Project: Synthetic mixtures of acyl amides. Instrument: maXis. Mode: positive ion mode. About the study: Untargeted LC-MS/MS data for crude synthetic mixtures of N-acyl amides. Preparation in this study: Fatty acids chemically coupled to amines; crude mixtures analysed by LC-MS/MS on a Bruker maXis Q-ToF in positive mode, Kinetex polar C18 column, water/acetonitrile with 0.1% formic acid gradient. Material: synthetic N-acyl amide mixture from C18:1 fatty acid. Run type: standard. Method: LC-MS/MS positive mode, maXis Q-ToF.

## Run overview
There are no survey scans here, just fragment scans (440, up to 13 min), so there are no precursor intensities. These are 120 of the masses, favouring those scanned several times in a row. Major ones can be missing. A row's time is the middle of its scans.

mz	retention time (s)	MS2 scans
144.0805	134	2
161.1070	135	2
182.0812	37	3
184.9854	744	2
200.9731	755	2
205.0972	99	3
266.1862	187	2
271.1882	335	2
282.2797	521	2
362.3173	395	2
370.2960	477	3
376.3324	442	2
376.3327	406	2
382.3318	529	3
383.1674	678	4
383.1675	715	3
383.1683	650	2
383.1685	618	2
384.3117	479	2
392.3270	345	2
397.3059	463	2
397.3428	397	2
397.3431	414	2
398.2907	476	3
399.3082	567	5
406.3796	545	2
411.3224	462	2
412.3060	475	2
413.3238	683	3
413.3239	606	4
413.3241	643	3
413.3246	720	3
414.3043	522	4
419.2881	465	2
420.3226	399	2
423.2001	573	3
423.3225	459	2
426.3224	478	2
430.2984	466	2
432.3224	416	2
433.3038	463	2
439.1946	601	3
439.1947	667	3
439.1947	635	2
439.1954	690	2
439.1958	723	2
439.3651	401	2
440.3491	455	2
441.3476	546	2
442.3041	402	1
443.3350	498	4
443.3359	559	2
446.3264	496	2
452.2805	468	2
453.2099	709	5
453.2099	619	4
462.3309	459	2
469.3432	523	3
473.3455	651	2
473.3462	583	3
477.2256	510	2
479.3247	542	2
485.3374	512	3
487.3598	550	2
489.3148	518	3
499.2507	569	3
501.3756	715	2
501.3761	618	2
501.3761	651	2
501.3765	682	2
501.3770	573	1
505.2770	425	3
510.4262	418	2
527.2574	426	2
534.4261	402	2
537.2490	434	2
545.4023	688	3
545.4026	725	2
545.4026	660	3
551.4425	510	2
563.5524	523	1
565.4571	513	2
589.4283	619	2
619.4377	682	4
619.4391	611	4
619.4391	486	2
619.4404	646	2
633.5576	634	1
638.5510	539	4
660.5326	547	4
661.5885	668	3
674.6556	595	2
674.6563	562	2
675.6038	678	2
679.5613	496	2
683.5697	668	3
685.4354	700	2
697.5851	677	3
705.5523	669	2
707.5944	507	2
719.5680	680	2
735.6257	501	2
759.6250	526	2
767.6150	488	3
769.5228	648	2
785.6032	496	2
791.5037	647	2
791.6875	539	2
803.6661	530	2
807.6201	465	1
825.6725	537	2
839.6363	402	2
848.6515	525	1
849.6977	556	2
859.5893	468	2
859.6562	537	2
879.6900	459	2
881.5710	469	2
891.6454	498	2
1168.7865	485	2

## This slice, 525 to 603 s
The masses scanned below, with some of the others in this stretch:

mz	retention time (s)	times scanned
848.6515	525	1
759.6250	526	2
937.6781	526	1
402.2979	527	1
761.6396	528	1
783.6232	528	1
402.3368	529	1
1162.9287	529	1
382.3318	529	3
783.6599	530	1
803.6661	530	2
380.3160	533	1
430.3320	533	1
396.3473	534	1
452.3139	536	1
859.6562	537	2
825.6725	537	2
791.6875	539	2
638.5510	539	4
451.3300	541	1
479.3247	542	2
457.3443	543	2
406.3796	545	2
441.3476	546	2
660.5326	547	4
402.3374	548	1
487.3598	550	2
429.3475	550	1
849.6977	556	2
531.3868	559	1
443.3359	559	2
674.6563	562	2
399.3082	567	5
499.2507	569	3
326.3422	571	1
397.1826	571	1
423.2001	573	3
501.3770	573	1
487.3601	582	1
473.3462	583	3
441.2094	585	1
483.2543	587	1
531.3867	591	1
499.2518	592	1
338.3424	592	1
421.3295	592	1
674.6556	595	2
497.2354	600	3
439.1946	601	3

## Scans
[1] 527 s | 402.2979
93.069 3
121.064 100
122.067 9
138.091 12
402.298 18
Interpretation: A weak lead: FA 18:2 amide of valine, C23H41NO3, [M+Na]+. Another ion of the same compound would help confirm this. (p = 0.54).
Peak formulas, by exact mass:
m/z 121.064 C8H9O+
m/z 138.091 C8H12NO+
m/z 402.298 C23H41NNaO3+ precursor

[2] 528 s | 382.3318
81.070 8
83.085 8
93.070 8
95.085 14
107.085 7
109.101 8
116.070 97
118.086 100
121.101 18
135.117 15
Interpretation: Composition C23H44NO3+; not identified further. (p = 1.00). Class: Carboxylic acids and derivatives.
Peak formulas, by exact mass:
m/z 81.070 C6H9+
m/z 83.085 C6H11+
m/z 93.070 C7H9+
m/z 95.085 C7H11+
m/z 107.085 C8H11+
m/z 109.101 C8H13+
m/z 116.070 C5H10NO2+
m/z 118.086 C5H12NO2+
m/z 121.101 C9H13+
m/z 135.117 C10H15+

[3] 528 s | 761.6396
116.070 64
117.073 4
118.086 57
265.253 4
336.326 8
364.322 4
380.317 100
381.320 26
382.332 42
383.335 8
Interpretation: Tentative composition C44H86N2NaO6+. Another ion of the same compound would help confirm this. (p = 0.83).
Peak formulas, by exact mass:
m/z 116.070 C5H10NO2+
m/z 118.086 C5H12NO2+
m/z 265.253 C18H33O+
m/z 336.326 C22H42NO+
m/z 380.317 C23H42NO3+
m/z 382.332 C23H44NO3+

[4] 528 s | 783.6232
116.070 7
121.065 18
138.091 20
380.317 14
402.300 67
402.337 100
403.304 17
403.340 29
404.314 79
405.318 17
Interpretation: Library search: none. Formula: undetermined. By mass alone: 138.091 C8H12NO+, 121.065 C8H9O+, 116.070 C5H10NO2+.

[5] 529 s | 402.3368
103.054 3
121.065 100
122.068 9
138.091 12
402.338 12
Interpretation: Composition C26H44NO2+; not identified further. (p = 1.00). Class: Phenols.
Peak formulas, by exact mass:
m/z 121.065 C8H9O+
m/z 138.091 C8H12NO+
m/z 402.338 C26H44NO2+ precursor

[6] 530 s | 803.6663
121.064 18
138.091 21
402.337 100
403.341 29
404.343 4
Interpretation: Ion C52H87N2O4+, likely [2M+H]+ of C26H43NO2; structure open. (p = 0.79). Class: Phenols. Another ion of the same compound would help confirm this.
Peak formulas, by exact mass:
m/z 121.064 C8H9O+
m/z 138.091 C8H12NO+
m/z 402.337 C26H44NO2+

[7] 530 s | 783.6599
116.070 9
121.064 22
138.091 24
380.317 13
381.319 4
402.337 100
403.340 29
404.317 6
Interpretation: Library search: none. Formula: undetermined. By mass alone: 138.091 C8H12NO+, 121.064 C8H9O+, 116.070 C5H10NO2+.

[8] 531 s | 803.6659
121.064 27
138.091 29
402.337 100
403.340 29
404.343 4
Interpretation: Ion C52H87N2O4+, likely [2M+H]+ of C26H43NO2; structure open. (p = 0.77). Class: Phenols. Another ion of the same compound would help confirm this.
Peak formulas, by exact mass:
m/z 121.064 C8H9O+
m/z 138.091 C8H12NO+
m/z 402.337 C26H44NO2+

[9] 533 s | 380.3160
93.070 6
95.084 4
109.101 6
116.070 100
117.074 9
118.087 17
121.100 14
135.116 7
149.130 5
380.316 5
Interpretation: A weak lead: FA 18:2 amide of valine, C23H41NO3, [M+H]+. (p = 0.65).
Peak formulas, by exact mass:
m/z 93.070 C7H9+
m/z 95.084 C7H11+
m/z 109.101 C8H13+
m/z 116.070 C5H10NO2+
m/z 118.087 C5H12NO2+
m/z 121.100 C9H13+
m/z 135.116 C10H15+
m/z 380.316 C23H42NO3+ precursor

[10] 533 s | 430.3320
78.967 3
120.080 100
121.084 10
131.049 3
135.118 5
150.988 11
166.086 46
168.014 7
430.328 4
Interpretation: Composition C27H44NO3+; not identified further. (p = 1.00). Class: Carboxylic acids and derivatives.
Peak formulas, by exact mass:
m/z 120.080 C8H10N+
m/z 166.086 C9H12NO2+
m/z 430.328 C27H44NO3+ precursor

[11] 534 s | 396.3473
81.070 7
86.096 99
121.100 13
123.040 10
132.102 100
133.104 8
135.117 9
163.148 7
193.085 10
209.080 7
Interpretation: Level 3: C24H45NO3 | [M+H]+ | FA 18:1 amide of leucine or isomer. Compound class: N-acyl amide.
Peak formulas, by exact mass:
m/z 81.070 C6H9+
m/z 86.096 C5H12N+
m/z 121.100 C9H13+
m/z 132.102 C6H14NO2+
m/z 135.117 C10H15+
m/z 163.148 C12H19+

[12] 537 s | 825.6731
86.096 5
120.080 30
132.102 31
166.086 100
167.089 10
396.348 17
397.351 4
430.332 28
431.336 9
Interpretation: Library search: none. Formula: undetermined. By mass alone: 132.102 C6H14NO2+, 120.080 C8H10N+, 86.096 C5H12N+.

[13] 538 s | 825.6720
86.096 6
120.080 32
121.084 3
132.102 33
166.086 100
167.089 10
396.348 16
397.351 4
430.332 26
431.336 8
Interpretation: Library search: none. Formula: undetermined. By mass alone: 132.102 C6H14NO2+, 120.080 C8H10N+, 86.096 C5H12N+.

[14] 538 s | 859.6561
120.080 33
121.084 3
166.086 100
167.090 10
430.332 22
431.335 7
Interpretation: Composition C54H87N2O6+; not identified further. (p = 0.98). Class: Carboxylic acids and derivatives.
Peak formulas, by exact mass:
m/z 120.080 C8H10N+
m/z 166.086 C9H12NO2+
m/z 430.332 C27H44NO3+

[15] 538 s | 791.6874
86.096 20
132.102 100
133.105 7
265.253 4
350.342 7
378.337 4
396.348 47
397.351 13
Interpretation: Appears at about the same time as scan 11, and together they fit one molecule, C24H45NO3, as [M+H]+ there and [2M+H]+ here. So this ion is probably C48H91N2O6+.
Peak formulas, by exact mass:
m/z 86.096 C5H12N+
m/z 132.102 C6H14NO2+
m/z 350.342 C23H44NO+
m/z 396.348 C24H46NO3+

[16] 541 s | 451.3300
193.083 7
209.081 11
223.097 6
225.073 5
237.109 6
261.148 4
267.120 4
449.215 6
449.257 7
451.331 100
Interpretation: Tentative composition C27H44N2NaO2+. Another ion of the same compound would help confirm this.

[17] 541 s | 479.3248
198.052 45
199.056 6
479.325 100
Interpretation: Tentative composition C28H44N2NaO3+. Another ion of the same compound would help confirm this. (p = 0.87).
Peak formulas, by exact mass:
m/z 198.052 C10H9NNaO2+
m/z 479.325 C28H44N2NaO3+ precursor

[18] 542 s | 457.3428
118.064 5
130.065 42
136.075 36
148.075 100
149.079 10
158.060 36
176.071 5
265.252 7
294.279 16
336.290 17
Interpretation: Tentative composition C28H45N2O3+. (p = 0.89).
Peak formulas, by exact mass:
m/z 118.064 C8H8N+
m/z 130.065 C9H8N+
m/z 136.075 C8H10NO+
m/z 148.075 C9H10NO+
m/z 158.060 C10H8NO+
m/z 176.071 C10H10NO2+
m/z 265.252 C18H33O+
m/z 294.279 C19H36NO+
m/z 336.290 C21H38NO2+

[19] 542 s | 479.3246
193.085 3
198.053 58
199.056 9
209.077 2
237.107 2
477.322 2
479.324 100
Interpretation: Tentative composition C28H44N2NaO3+. Another ion of the same compound would help confirm this. (p = 0.87).
Peak formulas, by exact mass:
m/z 193.085 C11H13O3+
m/z 198.053 C10H9NNaO2+
m/z 479.324 C28H44N2NaO3+ precursor

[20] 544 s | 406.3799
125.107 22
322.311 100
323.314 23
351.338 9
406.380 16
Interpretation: Tentative composition C25H48N3O+. (p = 0.70).
Peak formulas, by exact mass:
m/z 125.107 C7H13N2+
m/z 322.311 C21H40NO+
m/z 351.338 C22H43N2O+
m/z 406.380 C25H48N3O+ precursor

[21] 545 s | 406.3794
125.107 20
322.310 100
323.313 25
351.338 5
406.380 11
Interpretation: Tentative composition C25H48N3O+. (p = 0.70).
Peak formulas, by exact mass:
m/z 125.107 C7H13N2+
m/z 322.310 C21H40NO+
m/z 406.380 C25H48N3O+ precursor

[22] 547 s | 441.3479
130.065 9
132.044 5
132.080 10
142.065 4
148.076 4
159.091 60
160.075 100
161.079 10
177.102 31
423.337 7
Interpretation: Level 3: C28H44N2O2 | [M+H]+ | FA 18:1 amide of serotonin or isomer. Class: N-acyl amide.
Peak formulas, by exact mass:
m/z 130.065 C9H8N+
m/z 132.044 C8H6NO+
m/z 132.080 C9H10N+
m/z 142.065 C10H8N+
m/z 148.076 C9H10NO+
m/z 159.091 C10H11N2+
m/z 160.075 C10H10NO+
m/z 177.102 C10H13N2O+
m/z 423.337 C28H43N2O+

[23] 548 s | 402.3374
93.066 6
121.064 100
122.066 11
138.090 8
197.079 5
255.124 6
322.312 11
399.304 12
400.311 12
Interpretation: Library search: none. Ranked ion formulas (unconfirmed): C26H44NO2+ 0.10. By mass alone: 121.064 C8H9O+.

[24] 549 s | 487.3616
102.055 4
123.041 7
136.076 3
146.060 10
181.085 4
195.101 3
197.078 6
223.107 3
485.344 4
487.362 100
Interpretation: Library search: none. Formula: undetermined. By mass alone: 136.076 C8H10NO+, 102.055 C4H8NO2+.

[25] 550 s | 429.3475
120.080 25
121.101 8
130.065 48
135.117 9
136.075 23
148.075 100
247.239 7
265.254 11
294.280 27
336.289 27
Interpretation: Tentative composition C27H45N2O2+. (p = 0.61).
Peak formulas, by exact mass:
m/z 120.080 C8H10N+
m/z 121.101 C9H13+
m/z 130.065 C9H8N+
m/z 135.117 C10H15+
m/z 136.075 C8H10NO+
m/z 148.075 C9H10NO+
m/z 336.289 C21H38NO2+

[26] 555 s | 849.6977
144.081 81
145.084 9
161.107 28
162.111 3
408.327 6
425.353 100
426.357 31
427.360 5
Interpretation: The ion at 425.353 would be the monomer if this is a proton-bound dimer. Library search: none. Formula: undetermined. By mass alone: 161.107 C10H13N2+, 144.081 C10H10N+.

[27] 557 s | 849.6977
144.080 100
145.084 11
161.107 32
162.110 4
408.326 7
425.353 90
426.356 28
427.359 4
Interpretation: The ion at 425.353 would be the monomer if this is a proton-bound dimer. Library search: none. Formula: undetermined. By mass alone: 161.107 C10H13N2+, 144.080 C10H10N+.

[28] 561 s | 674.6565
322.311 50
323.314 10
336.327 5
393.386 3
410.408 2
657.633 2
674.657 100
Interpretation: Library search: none. Ranked ion formulas (unconfirmed): C43H84N3O2+ 0.65. If right, neutral C43H83N3O2, [M+H]+. If C43H84N3O2+: peaks explained: 410.408 C25H52N3O+, 336.327 C22H42NO+, 322.311 C21H40NO+.

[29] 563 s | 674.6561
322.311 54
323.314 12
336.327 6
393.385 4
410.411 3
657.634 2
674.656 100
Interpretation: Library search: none. Ranked ion formulas (unconfirmed): C43H84N3O2+ 0.31.

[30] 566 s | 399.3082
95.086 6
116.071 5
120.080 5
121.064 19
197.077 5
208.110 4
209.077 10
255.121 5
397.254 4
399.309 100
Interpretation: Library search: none. Formula: undetermined. By mass alone: 121.064 C8H9O+, 120.080 C8H10N+, 116.071 C5H10NO2+, 95.086 C7H11+.

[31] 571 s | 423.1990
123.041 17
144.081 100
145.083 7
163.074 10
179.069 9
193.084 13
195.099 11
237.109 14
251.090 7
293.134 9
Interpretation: Tentative composition C20H32NaO8+. This scan alone may not settle the call. Some main peaks are unassigned, so the spectrum may be mixed.

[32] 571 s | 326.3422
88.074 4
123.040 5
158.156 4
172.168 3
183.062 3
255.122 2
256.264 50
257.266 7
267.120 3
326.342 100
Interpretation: Tentatively amylamine-C16:0, CCCCCCCCCCCCCCCC(=O)NCCCCC or a related isomer (C21H43NO, [M+H]+). This scan alone may not settle the call. (p = 0.68).
Peak formulas, by exact mass:
m/z 256.264 C16H34NO+
m/z 326.342 C21H44NO+ precursor

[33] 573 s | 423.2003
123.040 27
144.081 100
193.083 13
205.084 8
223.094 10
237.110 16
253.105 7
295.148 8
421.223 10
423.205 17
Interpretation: Tentative composition C20H32NaO8+. This scan alone may not settle the call. Some main peaks are unassigned, so the spectrum may be mixed.

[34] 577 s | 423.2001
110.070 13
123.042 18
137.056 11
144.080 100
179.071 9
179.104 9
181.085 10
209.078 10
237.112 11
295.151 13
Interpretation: Tentative composition C20H32NaO8+. This scan alone may not settle the call. Some main peaks are unassigned, so the spectrum may be mixed.

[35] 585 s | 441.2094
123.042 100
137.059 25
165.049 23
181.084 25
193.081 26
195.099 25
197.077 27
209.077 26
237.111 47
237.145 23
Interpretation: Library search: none. Formula: undetermined.

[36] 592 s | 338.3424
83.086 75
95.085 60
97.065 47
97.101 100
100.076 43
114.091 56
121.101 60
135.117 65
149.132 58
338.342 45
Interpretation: Ion C22H44NO+, likely [M+H]+ of C22H43NO; structure open. (p = 0.98). Class: Fatty Acyls.
Peak formulas, by exact mass:
m/z 83.086 C6H11+
m/z 95.085 C7H11+
m/z 97.065 C6H9O+
m/z 97.101 C7H13+
m/z 100.076 C5H10NO+
m/z 114.091 C6H12NO+
m/z 121.101 C9H13+
m/z 135.117 C10H15+
m/z 149.132 C11H17+
m/z 338.342 C22H44NO+ precursor

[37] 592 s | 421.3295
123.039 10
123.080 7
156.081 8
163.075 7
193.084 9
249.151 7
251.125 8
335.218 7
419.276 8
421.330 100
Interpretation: Tentative composition C24H46NaO4+.

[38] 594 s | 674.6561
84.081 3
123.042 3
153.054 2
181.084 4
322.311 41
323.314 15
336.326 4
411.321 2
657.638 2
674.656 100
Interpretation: Tentative composition C43H84N3O2+. (p = 0.60).
Peak formulas, by exact mass:
m/z 84.081 C5H10N+
m/z 322.311 C21H40NO+
m/z 336.326 C22H42NO+
m/z 674.656 C43H84N3O2+ precursor
Possible structures for C43H83N3O2 [M+H]+ (probability):
0.40 CCCCCCCCC=CCCCCCCCC(=O)NCCCCNCCCNC(=O)CCCCCCCC=CCCCCCCCC
0.13 CCCCCCCCC=CCCCCCCCC(=O)NCCCN(C)CCCNC(=O)CCCCCCCC=CCCCCCCCC
0.47 not listed

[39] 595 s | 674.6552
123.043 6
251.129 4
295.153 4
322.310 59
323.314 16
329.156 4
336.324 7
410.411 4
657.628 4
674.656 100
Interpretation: Tentative composition C43H84N3O2+. (p = 0.57).
Peak formulas, by exact mass:
m/z 322.310 C21H40NO+
m/z 336.324 C22H42NO+
m/z 657.628 C43H81N2O2+
m/z 674.656 C43H84N3O2+ precursor
Possible structures for C43H83N3O2 [M+H]+ (probability):
0.40 CCCCCCCCC=CCCCCCCCC(=O)NCCCCNCCCNC(=O)CCCCCCCC=CCCCCCCCC
0.09 CCCCCCCCC=CCCCCCCCC(=O)NCCCN(C)CCCNC(=O)CCCCCCCC=CCCCCCCCC
0.51 not listed

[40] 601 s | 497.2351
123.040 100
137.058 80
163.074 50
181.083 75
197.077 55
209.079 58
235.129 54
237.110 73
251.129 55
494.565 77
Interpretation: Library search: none. Formula: undetermined.

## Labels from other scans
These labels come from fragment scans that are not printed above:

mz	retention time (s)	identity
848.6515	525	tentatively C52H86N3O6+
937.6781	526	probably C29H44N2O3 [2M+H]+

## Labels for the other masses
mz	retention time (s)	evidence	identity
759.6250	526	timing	probably [2M+H]+ of the molecule that gives 402.2979 (tentatively FA 18:2 amide of valine)
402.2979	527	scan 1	tentatively FA 18:2 amide of valine, C23H41NO3 [M+Na]+
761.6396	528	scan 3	tentatively C44H86N2NaO6+
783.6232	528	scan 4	unknown
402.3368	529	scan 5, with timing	probably [M+H]+ of the molecule that gives 803.6661 (C26H43NO2)
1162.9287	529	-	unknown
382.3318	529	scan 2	C23H44NO3+
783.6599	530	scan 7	unknown
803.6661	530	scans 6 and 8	probably C26H43NO2 [2M+H]+
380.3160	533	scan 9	tentatively FA 18:2 amide of valine, C23H41NO3 [M+H]+
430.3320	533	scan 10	C27H44NO3+
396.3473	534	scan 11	tentatively FA 18:1 amide of leucine or an isomer, C24H45NO3 [M+H]+
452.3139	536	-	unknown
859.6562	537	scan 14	C54H87N2O6+
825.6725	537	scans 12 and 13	unknown
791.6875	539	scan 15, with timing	probably [2M+H]+ of the molecule that gives 396.3473 (tentatively FA 18:1 amide of leucine or an isomer)
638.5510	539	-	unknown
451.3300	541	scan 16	tentatively C27H44N2NaO2+
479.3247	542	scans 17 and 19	tentatively C28H44N2NaO3+
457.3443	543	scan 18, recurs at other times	tentatively C28H45N2O3+ (perhaps background, or a peak's tail)
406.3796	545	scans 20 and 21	tentatively C25H48N3O+
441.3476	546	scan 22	tentatively FA 18:1 amide of serotonin or an isomer, C28H44N2O2 [M+H]+
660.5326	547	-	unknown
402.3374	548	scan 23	unknown
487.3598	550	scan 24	unknown
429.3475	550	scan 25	tentatively C27H45N2O2+
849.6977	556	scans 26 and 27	unknown
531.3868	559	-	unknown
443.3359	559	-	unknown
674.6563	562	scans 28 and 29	unknown
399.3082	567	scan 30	unknown
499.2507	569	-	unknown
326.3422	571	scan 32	tentatively amylamine-C16:0 or an isomer, C21H43NO [M+H]+, usually a lab contaminant
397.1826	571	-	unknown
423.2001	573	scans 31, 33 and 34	tentatively C20H32NaO8+ (the spectrum may be mixed)
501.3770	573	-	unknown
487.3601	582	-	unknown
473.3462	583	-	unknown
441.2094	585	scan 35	unknown
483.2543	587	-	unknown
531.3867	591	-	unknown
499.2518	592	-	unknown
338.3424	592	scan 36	probably C22H43NO [M+H]+
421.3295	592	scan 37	tentatively C24H46NaO4+
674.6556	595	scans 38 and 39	tentatively C43H84N3O2+
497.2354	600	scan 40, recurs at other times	unknown (perhaps background, or a peak's tail)
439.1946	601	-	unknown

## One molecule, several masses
- At 527 s, 2 masses probably come from one molecule, tentatively FA 18:2 amide of valine (C23H41NO3): 402.2979 [M+Na]+ and 759.6250 [2M+H]+.
- At 530 s, 2 masses probably come from one molecule, C26H43NO2: 803.6661 [2M+H]+ and 402.3368 [M+H]+.
- At 534 s, 2 masses probably come from one molecule, tentatively FA 18:1 amide of leucine or an isomer (C24H45NO3): 396.3473 [M+H]+ and 791.6875 [2M+H]+.